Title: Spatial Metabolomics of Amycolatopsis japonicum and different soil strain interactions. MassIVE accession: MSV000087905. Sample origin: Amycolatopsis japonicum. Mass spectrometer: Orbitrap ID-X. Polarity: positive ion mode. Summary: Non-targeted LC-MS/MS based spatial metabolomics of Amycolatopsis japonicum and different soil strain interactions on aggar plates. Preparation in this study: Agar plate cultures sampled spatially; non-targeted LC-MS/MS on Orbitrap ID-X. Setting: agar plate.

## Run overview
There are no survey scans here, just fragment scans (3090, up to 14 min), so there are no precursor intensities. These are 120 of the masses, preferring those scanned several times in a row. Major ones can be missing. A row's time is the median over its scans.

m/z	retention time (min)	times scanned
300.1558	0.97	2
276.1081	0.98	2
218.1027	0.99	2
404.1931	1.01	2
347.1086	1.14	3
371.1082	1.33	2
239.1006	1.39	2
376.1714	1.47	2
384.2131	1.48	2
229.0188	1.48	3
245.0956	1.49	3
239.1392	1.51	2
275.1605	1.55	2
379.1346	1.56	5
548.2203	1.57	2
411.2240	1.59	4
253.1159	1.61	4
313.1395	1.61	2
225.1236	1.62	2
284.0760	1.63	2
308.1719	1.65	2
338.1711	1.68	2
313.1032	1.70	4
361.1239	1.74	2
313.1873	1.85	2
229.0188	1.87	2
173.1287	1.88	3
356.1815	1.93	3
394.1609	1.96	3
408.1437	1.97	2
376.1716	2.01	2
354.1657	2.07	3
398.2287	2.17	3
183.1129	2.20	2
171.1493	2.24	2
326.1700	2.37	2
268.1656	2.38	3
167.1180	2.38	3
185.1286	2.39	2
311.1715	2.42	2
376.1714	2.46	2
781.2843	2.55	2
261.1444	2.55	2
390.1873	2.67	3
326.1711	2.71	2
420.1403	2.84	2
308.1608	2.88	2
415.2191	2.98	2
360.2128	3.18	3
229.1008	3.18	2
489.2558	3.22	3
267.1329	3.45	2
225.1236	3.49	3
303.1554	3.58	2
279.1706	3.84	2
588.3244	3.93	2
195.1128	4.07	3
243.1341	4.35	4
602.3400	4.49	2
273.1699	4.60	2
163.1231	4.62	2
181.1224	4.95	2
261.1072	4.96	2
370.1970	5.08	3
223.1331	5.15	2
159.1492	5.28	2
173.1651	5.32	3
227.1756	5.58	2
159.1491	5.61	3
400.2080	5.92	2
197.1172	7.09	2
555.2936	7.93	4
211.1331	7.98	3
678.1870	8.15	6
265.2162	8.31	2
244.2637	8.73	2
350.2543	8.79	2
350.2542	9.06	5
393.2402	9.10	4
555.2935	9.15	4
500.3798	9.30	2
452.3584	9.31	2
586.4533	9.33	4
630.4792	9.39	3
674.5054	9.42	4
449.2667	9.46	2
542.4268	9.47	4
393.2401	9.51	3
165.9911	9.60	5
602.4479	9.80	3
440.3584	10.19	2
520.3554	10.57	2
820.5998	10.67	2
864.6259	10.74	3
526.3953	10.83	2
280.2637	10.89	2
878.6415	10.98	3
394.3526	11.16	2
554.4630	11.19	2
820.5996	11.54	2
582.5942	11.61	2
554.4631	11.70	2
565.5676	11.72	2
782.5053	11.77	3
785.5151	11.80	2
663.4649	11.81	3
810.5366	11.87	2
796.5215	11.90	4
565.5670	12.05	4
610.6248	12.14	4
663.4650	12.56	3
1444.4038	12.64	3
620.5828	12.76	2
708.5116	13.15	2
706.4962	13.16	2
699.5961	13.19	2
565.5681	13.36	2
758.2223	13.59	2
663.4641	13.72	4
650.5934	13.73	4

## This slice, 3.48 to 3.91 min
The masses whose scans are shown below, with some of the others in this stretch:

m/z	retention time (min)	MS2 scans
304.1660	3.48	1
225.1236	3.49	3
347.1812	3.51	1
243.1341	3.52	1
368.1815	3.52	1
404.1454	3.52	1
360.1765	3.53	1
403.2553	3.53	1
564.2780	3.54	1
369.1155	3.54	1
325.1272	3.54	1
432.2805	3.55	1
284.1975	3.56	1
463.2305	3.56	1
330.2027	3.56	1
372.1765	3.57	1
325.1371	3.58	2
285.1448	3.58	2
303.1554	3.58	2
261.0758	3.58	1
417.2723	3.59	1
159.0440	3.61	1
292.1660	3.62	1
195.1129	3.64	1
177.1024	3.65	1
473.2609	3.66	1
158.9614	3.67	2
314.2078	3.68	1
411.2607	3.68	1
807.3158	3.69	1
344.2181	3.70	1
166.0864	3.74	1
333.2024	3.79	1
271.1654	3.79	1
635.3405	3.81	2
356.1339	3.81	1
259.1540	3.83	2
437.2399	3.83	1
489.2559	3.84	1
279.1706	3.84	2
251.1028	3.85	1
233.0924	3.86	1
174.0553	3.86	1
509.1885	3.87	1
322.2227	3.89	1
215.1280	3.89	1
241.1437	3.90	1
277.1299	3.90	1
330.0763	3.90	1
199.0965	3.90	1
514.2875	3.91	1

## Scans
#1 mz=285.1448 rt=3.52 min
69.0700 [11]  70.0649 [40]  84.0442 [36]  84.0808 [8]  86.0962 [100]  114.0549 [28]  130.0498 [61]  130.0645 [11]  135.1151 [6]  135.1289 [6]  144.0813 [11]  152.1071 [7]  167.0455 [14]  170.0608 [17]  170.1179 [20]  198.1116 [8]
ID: Composition C13H21N2O5+; not identified further. Confidence 0.93. Likely class: Carboxylic acids and derivatives.
Peak formulas, by exact mass: 69.0700: C5H9+; 70.0649: C4H8N+; 84.0442: C4H6NO+; 84.0808: C5H10N+; 86.0962: C5H12N+; 114.0549: C5H8NO2+; 130.0498: C5H8NO3+; 130.0645: C9H8N+; 144.0813: C10H10N+; 152.1071: C9H14NO+; 167.0455: C7H7N2O3+; 170.0608: C11H8NO+; 170.1179: C9H16NO2+; 198.1116: C10H16NO3+
Possible structures for C13H22N2O6 [M+H-H2O]+ (probability): CC(=O)NC(CCC(=O)NC(CC(C)C)C(=O)O)C(=O)O (in silico), p=0.16; other, p=0.84

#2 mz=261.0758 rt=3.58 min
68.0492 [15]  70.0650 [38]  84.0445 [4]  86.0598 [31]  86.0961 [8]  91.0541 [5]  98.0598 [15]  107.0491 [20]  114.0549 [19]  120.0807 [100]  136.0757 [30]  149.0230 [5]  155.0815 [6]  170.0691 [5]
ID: By mass alone: 155.0815 C7H11N2O2+, 114.0549 C5H8NO2+, 107.0491 C7H7O+, 98.0598 C5H8NO+, 86.0961 C5H12N+, 86.0598 C4H8NO+, 70.0650 C4H8N+, 68.0492 C4H6N+. No formula scored well. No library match.

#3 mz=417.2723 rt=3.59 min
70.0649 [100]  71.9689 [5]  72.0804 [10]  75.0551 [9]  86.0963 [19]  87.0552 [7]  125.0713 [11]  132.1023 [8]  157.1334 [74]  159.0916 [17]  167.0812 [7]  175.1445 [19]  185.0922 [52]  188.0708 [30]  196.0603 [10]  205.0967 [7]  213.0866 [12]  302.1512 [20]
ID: By mass alone: 167.0812 C8H11N2O2+, 159.0916 C10H11N2+, 157.1334 C8H17N2O+, 132.1023 C6H14NO2+, 125.0713 C6H9N2O+, 87.0552 C3H7N2O+, 86.0963 C5H12N+, 75.0551 C2H7N2O+, 72.0804 C4H10N+, 70.0649 C4H8N+. No formula scored well. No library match.

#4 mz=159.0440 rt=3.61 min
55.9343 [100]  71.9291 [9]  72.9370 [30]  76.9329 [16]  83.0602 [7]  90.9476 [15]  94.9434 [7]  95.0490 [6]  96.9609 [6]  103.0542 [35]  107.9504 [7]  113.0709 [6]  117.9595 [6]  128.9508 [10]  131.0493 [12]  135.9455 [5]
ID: C10H7O2+; most likely C10H6O2 as [M+H]+. No structure assigned. Much of the strong signal is not assigned to this ion.

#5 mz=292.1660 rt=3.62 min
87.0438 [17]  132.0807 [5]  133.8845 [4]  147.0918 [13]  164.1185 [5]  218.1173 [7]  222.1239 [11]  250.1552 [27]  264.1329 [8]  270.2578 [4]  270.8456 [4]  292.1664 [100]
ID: Best ion formula, uncertain: C15H22N3O3+. Confidence 0.61.
Peak formulas, by exact mass: 87.0438: C4H7O2+; 132.0807: C9H10N+; 147.0918: C9H11N2+; 164.1185: C9H14N3+; 218.1173: C13H16NO2+; 222.1239: C11H16N3O2+; 250.1552: C13H20N3O2+; 292.1664: C15H22N3O3+ precursor

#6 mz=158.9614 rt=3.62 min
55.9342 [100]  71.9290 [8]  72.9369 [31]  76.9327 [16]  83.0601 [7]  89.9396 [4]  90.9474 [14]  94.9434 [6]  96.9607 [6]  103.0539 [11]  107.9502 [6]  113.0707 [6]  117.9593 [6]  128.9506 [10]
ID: Reads as salt cluster ion. Confidence 0.80.

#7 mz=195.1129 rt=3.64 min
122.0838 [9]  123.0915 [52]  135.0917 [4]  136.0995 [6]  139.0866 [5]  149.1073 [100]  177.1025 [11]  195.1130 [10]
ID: C10H15N2O2+; most likely C10H14N2O2 as [M+H]+. No structure assigned. Confidence 0.95. Likely class: Diazines.
Peak formulas, by exact mass: 123.0915: C7H11N2+; 135.0917: C8H11N2+; 139.0866: C7H11N2O+; 149.1073: C9H13N2+; 177.1025: C10H13N2O+; 195.1130: C10H15N2O2+ precursor
Possible structures for C10H14N2O2 [M+H]+ (probability): 4-(5,6-dimethylpyrazin-2-yl)butanoic acid, Cc1ncc(CCCC(=O)O)nc1C, p=0.10; Cc1cnc(C)c(CCCC(=O)O)n1 (in silico), p=0.07; Cc1cnc(CCCC(=O)O)c(C)n1 (in silico), p=0.04; other, p=0.79

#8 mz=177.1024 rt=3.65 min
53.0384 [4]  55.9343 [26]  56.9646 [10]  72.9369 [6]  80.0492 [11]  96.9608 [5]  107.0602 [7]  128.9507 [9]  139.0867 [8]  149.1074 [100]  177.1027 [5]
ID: Comes out with scan 7, and together they fit one molecule, C10H14N2O2, as [M+H]+ there and [M+H-H2O]+ here. That would make the ion C10H13N2O+.
Peak formulas, by exact mass: 53.0384: C4H5+; 80.0492: C5H6N+; 107.0602: C6H7N2+; 139.0867: C7H11N2O+; 149.1074: C9H13N2+; 177.1027: C10H13N2O+ precursor

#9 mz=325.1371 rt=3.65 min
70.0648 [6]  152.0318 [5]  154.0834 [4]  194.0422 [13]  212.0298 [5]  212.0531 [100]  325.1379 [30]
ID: C13H22N2NaO6+; most likely C13H22N2O6 as [M+Na]+. No structure assigned. Confidence 0.98. Likely class: Carboxylic acids and derivatives.
Peak formulas, by exact mass: 70.0648: C4H8N+; 152.0318: C5H7NNaO3+; 154.0834: C6H13NNaO2+; 194.0422: C7H9NNaO4+; 212.0531: C7H11NNaO5+; 325.1379: C13H22N2NaO6+ precursor

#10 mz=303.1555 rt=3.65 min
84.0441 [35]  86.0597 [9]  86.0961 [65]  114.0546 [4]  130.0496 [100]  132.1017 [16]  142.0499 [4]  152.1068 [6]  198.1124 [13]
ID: Elutes with scan 9, and together they fit one molecule, C13H22N2O6, as [M+Na]+ there and [M+H]+ here. The ion is then C13H23N2O6+.
Peak formulas, by exact mass: 84.0441: C4H6NO+; 86.0597: C4H8NO+; 86.0961: C5H12N+; 114.0546: C5H8NO2+; 130.0496: C5H8NO3+; 132.1017: C6H14NO2+; 142.0499: C6H8NO3+; 152.1068: C9H14NO+; 198.1124: C10H16NO3+
Possible structures for C13H22N2O6 [M+H]+ (probability): CC(=O)NC(CCC(=O)NC(CC(C)C)C(=O)O)C(=O)O (in silico), p=0.19; other, p=0.81

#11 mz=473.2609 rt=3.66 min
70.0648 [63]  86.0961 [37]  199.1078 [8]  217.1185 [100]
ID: Composition C21H37N4O8+; not identified further. Confidence 0.99. Likely class: Polypeptides.
Peak formulas, by exact mass: 70.0648: C4H8N+; 86.0961: C5H12N+; 199.1078: C9H15N2O3+; 217.1185: C9H17N2O4+

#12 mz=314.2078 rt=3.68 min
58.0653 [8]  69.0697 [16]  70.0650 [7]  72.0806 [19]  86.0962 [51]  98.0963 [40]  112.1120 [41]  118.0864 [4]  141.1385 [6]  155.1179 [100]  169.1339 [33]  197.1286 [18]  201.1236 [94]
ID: C15H28N3O4+; most likely C15H27N3O4 as [M+H]+. No structure assigned. Confidence 0.77. Likely class: Carboxylic acids and derivatives.
Peak formulas, by exact mass: 58.0653: C3H8N+; 69.0697: C5H9+; 70.0650: C4H8N+; 72.0806: C4H10N+; 86.0962: C5H12N+; 98.0963: C6H12N+; 112.1120: C7H14N+; 118.0864: C5H12NO2+; 141.1385: C8H17N2+; 155.1179: C8H15N2O+; 169.1339: C9H17N2O+; 197.1286: C10H17N2O2+; 201.1236: C9H17N2O3+

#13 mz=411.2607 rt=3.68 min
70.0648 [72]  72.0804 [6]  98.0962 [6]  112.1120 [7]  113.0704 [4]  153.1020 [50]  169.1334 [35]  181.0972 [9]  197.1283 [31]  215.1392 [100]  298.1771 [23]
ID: C20H35N4O5+; most likely C20H34N4O5 as [M+H]+. No structure assigned. Confidence 0.98.
Peak formulas, by exact mass: 70.0648: C4H8N+; 72.0804: C4H10N+; 98.0962: C6H12N+; 112.1120: C7H14N+; 113.0704: C5H9N2O+; 153.1020: C8H13N2O+; 169.1334: C9H17N2O+; 181.0972: C9H13N2O2+; 197.1283: C10H17N2O2+; 215.1392: C10H19N2O3+; 298.1771: C16H26O5+•

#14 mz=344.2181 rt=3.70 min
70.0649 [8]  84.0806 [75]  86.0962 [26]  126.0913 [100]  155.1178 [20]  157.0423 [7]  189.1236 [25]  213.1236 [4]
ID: C16H30N3O5+; most likely C16H29N3O5 as [M+H]+. No structure assigned. This ion alone may not settle the call. Confidence 0.73.
Peak formulas, by exact mass: 70.0649: C4H8N+; 84.0806: C5H10N+; 86.0962: C5H12N+; 126.0913: C7H12NO+; 155.1178: C8H15N2O+; 189.1236: C8H17N2O3+; 213.1236: C10H17N2O3+

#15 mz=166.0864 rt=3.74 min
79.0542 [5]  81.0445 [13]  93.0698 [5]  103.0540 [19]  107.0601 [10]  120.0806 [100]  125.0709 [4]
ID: C9H11NO2, [M+H]+: Phenylalanine or an isomer (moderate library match). NC(Cc1ccccc1)C(=O)O.
Peak formulas, by exact mass: 79.0542: C6H7+; 93.0698: C7H9+; 103.0540: C8H7+; 120.0806: C8H10N+

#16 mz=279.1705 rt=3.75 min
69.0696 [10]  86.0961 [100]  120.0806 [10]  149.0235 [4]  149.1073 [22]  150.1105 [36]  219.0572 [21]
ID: [M+H]+ of C15H22N2O3; a weak lead is H-Ile-Phe, CCC(C)C(N)C(=O)NC(Cc1ccccc1)C(=O)O or something close to it. Confidence 0.66. Likely class: Carboxylic acids and derivatives.
Peak formulas, by exact mass: 69.0696: C5H9+; 86.0961: C5H12N+; 120.0806: C8H10N+; 149.0235: C8H5O3+; 149.1073: C9H13N2+
Possible structures for C15H22N2O3 [M+H]+ (probability): H-Ile-Phe, CCC(C)C(N)C(=O)NC(Cc1ccccc1)C(=O)O, p=0.37; other, p=0.63

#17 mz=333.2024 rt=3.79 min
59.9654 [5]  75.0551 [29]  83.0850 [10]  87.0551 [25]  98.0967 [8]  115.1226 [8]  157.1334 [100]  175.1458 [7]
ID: Formula candidates: C15H29N2O6+, score 0.80. Top candidate: [M+H]+ of C15H28N2O6. Assuming C15H29N2O6+: peaks explained: 157.1334 C8H17N2O+, 115.1226 C6H15N2+, 98.0967 C6H12N+, 87.0551 C3H7N2O+, 83.0850 C6H11+, 75.0551 C2H7N2O+. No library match.

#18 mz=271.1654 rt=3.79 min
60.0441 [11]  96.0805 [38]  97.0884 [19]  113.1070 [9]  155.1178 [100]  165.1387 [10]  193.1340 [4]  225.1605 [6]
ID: C13H23N2O4+; most likely C13H22N2O4 as [M+H]+. No structure assigned. Confidence 0.82.
Peak formulas, by exact mass: 60.0441: C2H6NO+; 96.0805: C6H10N+; 113.1070: C6H13N2+; 155.1178: C8H15N2O+; 165.1387: C10H17N2+; 193.1340: C11H17N2O+

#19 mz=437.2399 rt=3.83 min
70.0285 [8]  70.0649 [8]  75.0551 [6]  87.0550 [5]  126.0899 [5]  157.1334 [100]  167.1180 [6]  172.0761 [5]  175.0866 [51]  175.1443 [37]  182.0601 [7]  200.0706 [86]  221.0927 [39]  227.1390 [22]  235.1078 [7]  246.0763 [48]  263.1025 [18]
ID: By mass alone: 167.1180 C9H15N2O+, 157.1334 C8H17N2O+, 75.0551 C2H7N2O+, 70.0649 C4H8N+, 70.0285 C3H4NO+. Formula candidates: C21H33N4O6+, score 0.30. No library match.

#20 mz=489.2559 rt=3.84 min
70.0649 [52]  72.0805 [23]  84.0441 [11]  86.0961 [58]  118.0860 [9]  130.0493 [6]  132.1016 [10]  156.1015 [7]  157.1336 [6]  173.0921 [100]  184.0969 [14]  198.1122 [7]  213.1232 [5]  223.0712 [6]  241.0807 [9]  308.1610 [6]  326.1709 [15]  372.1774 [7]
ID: C21H37N4O9+; most likely C21H36N4O9 as [M+H]+. No structure assigned. Confidence 0.92. Likely class: Carboxylic acids and derivatives. A better scan would help confirm this.
Peak formulas, by exact mass: 70.0649: C4H8N+; 72.0805: C4H10N+; 84.0441: C4H6NO+; 86.0961: C5H12N+; 118.0860: C5H12NO2+; 130.0493: C5H8NO3+; 132.1016: C6H14NO2+; 156.1015: C8H14NO2+; 157.1336: C8H17N2O+; 173.0921: C7H13N2O3+; 184.0969: C9H14NO3+; 198.1122: C10H16NO3+; 213.1232: C10H17N2O3+; 223.0712: C10H11N2O4+; 241.0807: C10H13N2O5+; 308.1610: C15H22N3O4+; 326.1709: C15H24N3O5+

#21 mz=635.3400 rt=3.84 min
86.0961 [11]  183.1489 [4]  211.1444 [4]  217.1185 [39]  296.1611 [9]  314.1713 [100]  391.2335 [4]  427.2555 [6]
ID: C30H47N6O9+; most likely C30H46N6O9 as [M+H]+. No structure assigned. Confidence 0.94. Likely class: Polypeptides.
Peak formulas, by exact mass: 86.0961: C5H12N+; 183.1489: C10H19N2O+; 211.1444: C11H19N2O2+; 296.1611: C14H22N3O4+; 314.1713: C14H24N3O5+; 427.2555: C20H35N4O6+
Possible structures for C30H46N6O9 [M+H]+ (probability): CC(C)CC(NC(=O)C1CCCN1C(=O)C1CCC(=O)N1)C(=O)N1CCCC1C(=O)N1CCCC1C(=O)NC(C(=O)O)C(C)O (in silico), p=0.13; CCC(C)C(NC(=O)C1CCCN1C(=O)C1CCC(=O)N1)C(=O)N1CCCC1C(=O)N1CCCC1C(=O)NC(C(=O)O)C(C)O (in silico), p=0.03; other, p=0.84

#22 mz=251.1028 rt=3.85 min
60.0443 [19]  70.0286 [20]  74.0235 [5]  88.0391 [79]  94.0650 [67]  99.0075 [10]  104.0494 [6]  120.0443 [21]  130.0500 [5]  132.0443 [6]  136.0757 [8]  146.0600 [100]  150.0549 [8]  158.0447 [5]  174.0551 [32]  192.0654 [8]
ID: C12H14N2O4, [M+H]+, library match (level 2). SMILES CC(=O)NC(CC(=O)c1ccccc1N)C(=O)O.
Peak formulas, by exact mass: 60.0443: C2H6NO+; 70.0286: C3H4NO+; 74.0235: C2H4NO2+; 88.0391: C3H6NO2+; 94.0650: C6H8N+ (*c1ccccc1N); 99.0075: C4H3O3+; 104.0494: C7H6N+; 120.0443: C7H6NO+ (*C(=O)c1ccccc1N); 130.0500: C5H8NO3+ (*CC(NC(C)=O)C(=O)O); 132.0443: C8H6NO+; 136.0757: C8H10NO+ (*CC(=O)c1ccccc1N); 146.0600: C9H8NO+; 150.0549: C8H8NO2+; 158.0447: C6H8NO4+ (*C(=O)CC(NC(C)=O)C(=O)O); 174.0551: C10H8NO2+; 192.0654: C10H10NO3+ (*C(CC(=O)c1ccccc1N)C(=O)O)

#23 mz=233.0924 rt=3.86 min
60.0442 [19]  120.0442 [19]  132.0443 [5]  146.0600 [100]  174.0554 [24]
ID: Comes out with scan 22, and the two masses fit one molecule, C12H14N2O4, as [M+H]+ there and [M+H-H2O]+ here. So this ion is probably C12H13N2O3+.
Peak formulas, by exact mass: 60.0442: C2H6NO+; 120.0442: C7H6NO+; 132.0443: C8H6NO+; 146.0600: C9H8NO+; 174.0554: C10H8NO2+

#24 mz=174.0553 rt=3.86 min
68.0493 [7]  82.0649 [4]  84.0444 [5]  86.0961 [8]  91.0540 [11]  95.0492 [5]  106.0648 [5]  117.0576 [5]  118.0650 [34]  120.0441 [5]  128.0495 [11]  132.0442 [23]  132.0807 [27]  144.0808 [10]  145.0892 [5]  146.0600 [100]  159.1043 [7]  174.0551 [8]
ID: Composition C10H8NO2+; not identified further. Possibly formed in the source. Confidence 1.00.
Peak formulas, by exact mass: 91.0540: C7H7+; 118.0650: C8H8N+; 120.0441: C7H6NO+; 128.0495: C9H6N+; 132.0442: C8H6NO+; 146.0600: C9H8NO+; 174.0551: C10H8NO2+ precursor

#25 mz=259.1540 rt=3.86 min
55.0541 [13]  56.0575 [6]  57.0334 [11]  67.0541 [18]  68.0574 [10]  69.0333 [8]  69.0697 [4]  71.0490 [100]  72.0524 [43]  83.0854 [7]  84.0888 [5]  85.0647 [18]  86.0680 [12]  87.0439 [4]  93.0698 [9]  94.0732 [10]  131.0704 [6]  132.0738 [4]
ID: C13H23O5+; most likely C13H22O5 as [M+H]+. No structure assigned. Confidence 0.79.
Peak formulas, by exact mass: 55.0541: C4H7+; 57.0334: C3H5O+; 67.0541: C5H7+; 69.0333: C4H5O+; 69.0697: C5H9+; 71.0490: C4H7O+; 83.0854: C6H11+; 85.0647: C5H9O+; 87.0439: C4H7O2+; 93.0698: C7H9+; 131.0704: C6H11O3+

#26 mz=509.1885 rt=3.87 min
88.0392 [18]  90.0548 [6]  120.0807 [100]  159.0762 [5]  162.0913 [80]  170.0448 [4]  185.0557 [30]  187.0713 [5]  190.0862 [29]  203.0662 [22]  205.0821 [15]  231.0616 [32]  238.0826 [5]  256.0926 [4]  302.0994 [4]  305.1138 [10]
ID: By mass alone: 120.0807 C8H10N+, 90.0548 C3H8NO2+, 88.0392 C3H6NO2+. Formula candidates: C22H29N4O10+, score 0.13. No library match.

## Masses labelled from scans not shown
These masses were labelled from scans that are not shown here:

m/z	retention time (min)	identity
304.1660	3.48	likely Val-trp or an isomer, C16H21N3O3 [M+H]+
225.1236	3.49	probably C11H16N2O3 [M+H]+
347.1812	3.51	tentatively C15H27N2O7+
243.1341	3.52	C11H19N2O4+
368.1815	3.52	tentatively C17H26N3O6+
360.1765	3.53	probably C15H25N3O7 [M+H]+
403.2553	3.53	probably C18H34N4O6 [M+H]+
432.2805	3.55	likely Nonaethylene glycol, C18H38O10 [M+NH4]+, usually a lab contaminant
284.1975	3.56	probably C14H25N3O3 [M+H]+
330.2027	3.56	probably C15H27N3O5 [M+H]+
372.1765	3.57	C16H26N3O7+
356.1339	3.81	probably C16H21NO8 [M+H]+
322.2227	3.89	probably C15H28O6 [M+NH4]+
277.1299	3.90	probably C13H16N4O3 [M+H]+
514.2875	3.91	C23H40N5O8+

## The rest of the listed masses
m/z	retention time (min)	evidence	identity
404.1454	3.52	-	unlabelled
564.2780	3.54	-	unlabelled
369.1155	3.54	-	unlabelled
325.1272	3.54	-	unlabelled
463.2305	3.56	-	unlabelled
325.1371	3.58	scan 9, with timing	probably [M+Na]+ of the molecule that gives 303.1554 (C13H22N2O6)
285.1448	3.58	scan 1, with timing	probably [M+H-H2O]+ of the molecule that gives 303.1554 (C13H22N2O6)
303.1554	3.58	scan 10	probably C13H22N2O6 [M+H]+
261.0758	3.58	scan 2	unlabelled
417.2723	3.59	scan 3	unlabelled
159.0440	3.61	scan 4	probably C10H6O2 [M+H]+ (the spectrum may be mixed)
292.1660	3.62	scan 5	tentatively C15H22N3O3+
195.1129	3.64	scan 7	probably C10H14N2O2 [M+H]+
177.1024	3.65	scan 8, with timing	probably [M+H-H2O]+ of the molecule that gives 195.1129 (C10H14N2O2)
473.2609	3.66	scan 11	C21H37N4O8+
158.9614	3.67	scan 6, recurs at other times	probably a salt cluster ion (perhaps background, or a peak's tail)
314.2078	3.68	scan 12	probably C15H27N3O4 [M+H]+
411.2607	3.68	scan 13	probably C20H34N4O5 [M+H]+
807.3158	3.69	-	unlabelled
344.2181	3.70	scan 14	probably C16H29N3O5 [M+H]+
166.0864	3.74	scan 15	tentatively Phenylalanine or an isomer, C9H11NO2 [M+H]+
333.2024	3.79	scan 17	unlabelled
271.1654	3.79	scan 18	probably C13H22N2O4 [M+H]+
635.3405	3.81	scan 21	probably C30H46N6O9 [M+H]+
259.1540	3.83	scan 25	probably C13H22O5 [M+H]+
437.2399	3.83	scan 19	unlabelled
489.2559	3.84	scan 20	probably C21H36N4O9 [M+H]+
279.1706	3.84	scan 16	tentatively H-Ile-Phe or an isomer, C15H22N2O3 [M+H]+
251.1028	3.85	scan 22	putatively CC(=O)NC(CC(=O)c1ccccc1N)C(=O)O, C12H14N2O4 [M+H]+
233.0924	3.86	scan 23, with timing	probably [M+H-H2O]+ of the molecule that gives 251.1028 (putatively CC(=O)NC(CC(=O)c1ccccc1N)C(=O)O)
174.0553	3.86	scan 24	C10H8NO2+
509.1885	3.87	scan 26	unlabelled
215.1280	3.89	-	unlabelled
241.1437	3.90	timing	probably [M+H-H2O]+ of the molecule that gives 259.1540 (C13H22O5)
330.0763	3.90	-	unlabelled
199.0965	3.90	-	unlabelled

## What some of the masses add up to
- At 3.58 min, 3 masses probably come from one molecule, C13H22N2O6: 303.1554 [M+H]+, 325.1371 [M+Na]+ and 285.1448 [M+H-H2O]+.
- At 3.64 min, 2 masses probably come from one molecule, C10H14N2O2: 195.1129 [M+H]+ and 177.1024 [M+H-H2O]+.
- At 3.83 min, 2 masses probably come from one molecule, C13H22O5: 259.1540 [M+H]+ and 241.1437 [M+H-H2O]+.
- At 3.85 min, 2 masses probably come from one molecule, putatively CC(=O)NC(CC(=O)c1ccccc1N)C(=O)O (C12H14N2O4): 251.1028 [M+H]+ and 233.0924 [M+H-H2O]+.